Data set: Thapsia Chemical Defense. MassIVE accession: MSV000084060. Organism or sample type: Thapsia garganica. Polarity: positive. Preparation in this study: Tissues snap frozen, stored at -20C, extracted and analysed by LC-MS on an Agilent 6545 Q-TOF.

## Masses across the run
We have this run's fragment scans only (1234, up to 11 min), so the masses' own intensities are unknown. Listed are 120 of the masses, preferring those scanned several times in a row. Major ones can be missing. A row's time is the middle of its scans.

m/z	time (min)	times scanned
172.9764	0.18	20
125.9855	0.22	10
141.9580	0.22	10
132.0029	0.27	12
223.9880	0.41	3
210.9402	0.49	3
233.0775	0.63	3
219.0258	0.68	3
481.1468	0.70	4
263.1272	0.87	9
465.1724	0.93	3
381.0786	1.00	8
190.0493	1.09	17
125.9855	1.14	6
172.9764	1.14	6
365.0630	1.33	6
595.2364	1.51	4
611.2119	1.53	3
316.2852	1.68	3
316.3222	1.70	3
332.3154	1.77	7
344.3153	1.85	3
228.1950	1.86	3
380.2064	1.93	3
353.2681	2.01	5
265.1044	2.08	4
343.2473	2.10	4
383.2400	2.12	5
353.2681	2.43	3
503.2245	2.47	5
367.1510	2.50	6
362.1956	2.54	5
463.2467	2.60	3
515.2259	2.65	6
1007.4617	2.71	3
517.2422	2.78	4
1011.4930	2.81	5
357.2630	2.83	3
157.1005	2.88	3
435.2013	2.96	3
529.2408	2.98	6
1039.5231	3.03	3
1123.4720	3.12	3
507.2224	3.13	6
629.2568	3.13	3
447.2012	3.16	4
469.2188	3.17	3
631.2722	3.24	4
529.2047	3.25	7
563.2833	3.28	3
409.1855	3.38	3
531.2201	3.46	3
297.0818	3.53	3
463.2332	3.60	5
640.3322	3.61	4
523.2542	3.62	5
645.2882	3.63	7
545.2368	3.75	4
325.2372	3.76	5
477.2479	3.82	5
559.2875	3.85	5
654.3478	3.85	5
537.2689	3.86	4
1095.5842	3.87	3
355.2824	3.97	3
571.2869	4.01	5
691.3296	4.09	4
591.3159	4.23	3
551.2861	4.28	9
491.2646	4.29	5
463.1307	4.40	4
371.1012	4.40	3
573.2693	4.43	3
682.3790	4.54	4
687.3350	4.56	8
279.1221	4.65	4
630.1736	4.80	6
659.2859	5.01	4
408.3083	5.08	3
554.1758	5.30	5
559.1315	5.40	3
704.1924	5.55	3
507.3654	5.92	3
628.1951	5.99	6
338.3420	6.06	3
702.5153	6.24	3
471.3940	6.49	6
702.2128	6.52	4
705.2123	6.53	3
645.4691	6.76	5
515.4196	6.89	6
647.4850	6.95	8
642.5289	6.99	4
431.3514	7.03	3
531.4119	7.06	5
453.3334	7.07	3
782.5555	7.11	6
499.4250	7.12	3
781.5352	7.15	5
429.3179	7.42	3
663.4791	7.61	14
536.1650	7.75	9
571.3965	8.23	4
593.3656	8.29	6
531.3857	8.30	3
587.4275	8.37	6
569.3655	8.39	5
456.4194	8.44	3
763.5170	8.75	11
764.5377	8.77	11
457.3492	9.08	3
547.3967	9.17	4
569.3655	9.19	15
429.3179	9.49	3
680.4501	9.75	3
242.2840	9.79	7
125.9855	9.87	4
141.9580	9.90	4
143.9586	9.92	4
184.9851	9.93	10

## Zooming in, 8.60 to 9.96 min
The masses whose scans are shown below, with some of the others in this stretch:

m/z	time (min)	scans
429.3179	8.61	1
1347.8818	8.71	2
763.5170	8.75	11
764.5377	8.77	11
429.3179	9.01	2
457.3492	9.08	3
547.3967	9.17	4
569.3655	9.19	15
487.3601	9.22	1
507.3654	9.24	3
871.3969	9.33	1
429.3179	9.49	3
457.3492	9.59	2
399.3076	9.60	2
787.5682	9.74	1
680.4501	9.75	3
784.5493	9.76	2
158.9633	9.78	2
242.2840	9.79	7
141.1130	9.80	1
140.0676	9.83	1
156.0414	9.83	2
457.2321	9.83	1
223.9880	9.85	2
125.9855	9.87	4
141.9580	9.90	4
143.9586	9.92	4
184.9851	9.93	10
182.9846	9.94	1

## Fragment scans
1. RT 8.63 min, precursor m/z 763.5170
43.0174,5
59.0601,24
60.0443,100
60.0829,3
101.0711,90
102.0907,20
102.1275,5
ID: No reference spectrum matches. No formula scored well. By mass alone: 101.0711 C4H9N2O+, 60.0443 C2H6NO+, 59.0601 C2H7N2+, 43.0174 C2H3O+.

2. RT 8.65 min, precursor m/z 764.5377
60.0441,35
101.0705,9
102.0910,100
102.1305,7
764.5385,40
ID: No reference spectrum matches. No formula scored well. By mass alone: 101.0705 C4H9N2O+, 60.0441 C2H6NO+.

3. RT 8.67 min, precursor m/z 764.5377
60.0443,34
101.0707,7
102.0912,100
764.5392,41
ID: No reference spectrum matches. No formula scored well. By mass alone: 101.0707 C4H9N2O+, 60.0443 C2H6NO+.

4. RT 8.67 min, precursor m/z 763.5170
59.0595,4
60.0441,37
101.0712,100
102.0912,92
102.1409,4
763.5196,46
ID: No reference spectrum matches. No formula scored well. By mass alone: 101.0712 C4H9N2O+, 60.0441 C2H6NO+.

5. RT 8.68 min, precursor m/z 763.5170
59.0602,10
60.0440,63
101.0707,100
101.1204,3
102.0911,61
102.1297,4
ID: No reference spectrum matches. No formula scored well. By mass alone: 101.0707 C4H9N2O+, 60.0440 C2H6NO+, 59.0602 C2H7N2+.

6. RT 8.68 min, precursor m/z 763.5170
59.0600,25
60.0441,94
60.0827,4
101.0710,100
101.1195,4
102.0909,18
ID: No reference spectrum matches. No formula scored well. By mass alone: 101.0710 C4H9N2O+, 60.0441 C2H6NO+, 59.0600 C2H7N2+.

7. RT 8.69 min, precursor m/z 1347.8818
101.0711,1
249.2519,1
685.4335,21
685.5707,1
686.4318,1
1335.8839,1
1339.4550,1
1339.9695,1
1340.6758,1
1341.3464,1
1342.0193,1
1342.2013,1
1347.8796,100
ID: Tentative composition C84H126NaO8P2+. Another ion of the same compound would help confirm this.

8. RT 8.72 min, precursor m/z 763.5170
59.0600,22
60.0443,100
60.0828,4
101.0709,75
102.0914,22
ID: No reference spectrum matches. No formula scored well. By mass alone: 101.0709 C4H9N2O+, 60.0443 C2H6NO+, 59.0600 C2H7N2+.

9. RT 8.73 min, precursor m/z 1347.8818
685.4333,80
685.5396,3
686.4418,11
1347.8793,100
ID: Tentative composition C84H126NaO8P2+. Another ion of the same compound would help confirm this.

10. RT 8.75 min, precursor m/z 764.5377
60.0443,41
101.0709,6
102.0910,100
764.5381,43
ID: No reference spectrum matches. No formula scored well. By mass alone: 101.0709 C4H9N2O+, 60.0443 C2H6NO+.

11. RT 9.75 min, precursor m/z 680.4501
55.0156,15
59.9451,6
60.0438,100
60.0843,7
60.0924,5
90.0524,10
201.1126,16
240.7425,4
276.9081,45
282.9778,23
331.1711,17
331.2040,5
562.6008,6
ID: Tentative composition C34H67NO10P+. Estimated probability 0.60.
Peak assignments: 201.1126 = C10H17O4+; 60.0438 = C2H6NO+

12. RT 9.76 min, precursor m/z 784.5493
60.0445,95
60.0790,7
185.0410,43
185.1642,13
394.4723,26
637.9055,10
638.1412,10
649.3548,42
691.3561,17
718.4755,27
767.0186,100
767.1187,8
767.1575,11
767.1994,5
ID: Tentative composition C43H79NO9P+. This scan alone may not settle the call. Much of the strong signal is not assigned to this ion.

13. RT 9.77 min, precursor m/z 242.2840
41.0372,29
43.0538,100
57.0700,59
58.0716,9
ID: Composition C16H36N+; not identified further. Estimated probability 1.00. Likely class: Organonitrogen compounds.
Peak assignments: 57.0700 = C4H9+ (loss of C12H27N); 43.0538 = C3H7+ (loss of C13H29N)

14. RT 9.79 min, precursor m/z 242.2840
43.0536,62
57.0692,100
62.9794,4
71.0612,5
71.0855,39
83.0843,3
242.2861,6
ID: Composition C16H36N+; not identified further. Estimated probability 1.00. Likely class: Organonitrogen compounds.
Peak assignments: 242.2861 = precursor; 71.0855 = C5H11+ (loss of C11H25N); 57.0692 = C4H9+ (loss of C12H27N); 43.0536 = C3H7+ (loss of C13H29N)

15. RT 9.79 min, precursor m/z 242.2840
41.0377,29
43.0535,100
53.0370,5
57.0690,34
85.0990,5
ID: Composition C16H36N+; not identified further. Estimated probability 1.00. Likely class: Organonitrogen compounds.
Peak assignments: 57.0690 = C4H9+ (loss of C12H27N); 43.0535 = C3H7+ (loss of C13H29N); 41.0377 = C3H5+

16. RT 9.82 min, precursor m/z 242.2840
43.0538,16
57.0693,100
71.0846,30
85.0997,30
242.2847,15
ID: Composition C16H36N+; not identified further. Estimated probability 1.00. Likely class: Organonitrogen compounds.
Peak assignments: 242.2847 = precursor; 85.0997 = C6H13+ (loss of C10H23N); 71.0846 = C5H11+ (loss of C11H25N); 57.0693 = C4H9+ (loss of C12H27N); 43.0538 = C3H7+ (loss of C13H29N)

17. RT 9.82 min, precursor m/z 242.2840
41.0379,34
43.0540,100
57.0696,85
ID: Composition C16H36N+; not identified further. Estimated probability 1.00. Likely class: Organonitrogen compounds.
Peak assignments: 57.0696 = C4H9+ (loss of C12H27N); 43.0540 = C3H7+ (loss of C13H29N); 41.0379 = C3H5+

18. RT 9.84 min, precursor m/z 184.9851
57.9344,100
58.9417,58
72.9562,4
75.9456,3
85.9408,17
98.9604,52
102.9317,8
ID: Reads as inorganic or metal-containing ion. Estimated probability 0.80.

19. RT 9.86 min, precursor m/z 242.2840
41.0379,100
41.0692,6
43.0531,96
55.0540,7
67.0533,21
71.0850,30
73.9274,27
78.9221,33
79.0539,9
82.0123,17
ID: Composition C16H36N+; not identified further. Estimated probability 1.00. Likely class: Organonitrogen compounds.
Peak assignments: 71.0850 = C5H11+ (loss of C11H25N); 55.0540 = C4H7+; 43.0531 = C3H7+ (loss of C13H29N); 41.0379 = C3H5+

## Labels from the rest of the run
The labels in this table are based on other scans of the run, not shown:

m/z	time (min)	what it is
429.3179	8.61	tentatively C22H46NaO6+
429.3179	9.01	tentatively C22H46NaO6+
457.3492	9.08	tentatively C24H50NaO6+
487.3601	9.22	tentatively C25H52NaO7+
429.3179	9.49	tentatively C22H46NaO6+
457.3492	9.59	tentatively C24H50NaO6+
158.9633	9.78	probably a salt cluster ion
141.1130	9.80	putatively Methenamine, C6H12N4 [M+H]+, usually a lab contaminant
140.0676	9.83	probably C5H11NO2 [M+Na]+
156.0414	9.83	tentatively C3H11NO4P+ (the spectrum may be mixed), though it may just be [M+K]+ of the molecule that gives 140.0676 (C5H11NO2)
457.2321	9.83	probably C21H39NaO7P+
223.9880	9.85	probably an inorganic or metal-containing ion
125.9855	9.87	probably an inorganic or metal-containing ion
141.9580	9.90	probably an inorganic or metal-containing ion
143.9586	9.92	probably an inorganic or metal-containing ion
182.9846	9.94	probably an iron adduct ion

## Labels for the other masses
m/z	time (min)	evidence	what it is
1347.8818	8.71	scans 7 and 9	tentatively C84H126NaO8P2+
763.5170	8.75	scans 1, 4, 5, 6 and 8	not assigned
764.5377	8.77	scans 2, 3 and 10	not assigned
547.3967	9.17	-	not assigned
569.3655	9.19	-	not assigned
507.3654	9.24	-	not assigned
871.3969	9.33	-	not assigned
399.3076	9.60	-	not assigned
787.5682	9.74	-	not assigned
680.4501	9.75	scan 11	tentatively C34H67NO10P+
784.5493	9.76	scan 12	tentatively C43H79NO9P+ (the spectrum may be mixed)
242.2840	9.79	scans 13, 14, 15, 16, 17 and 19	C16H36N+
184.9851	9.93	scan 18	probably an inorganic or metal-containing ion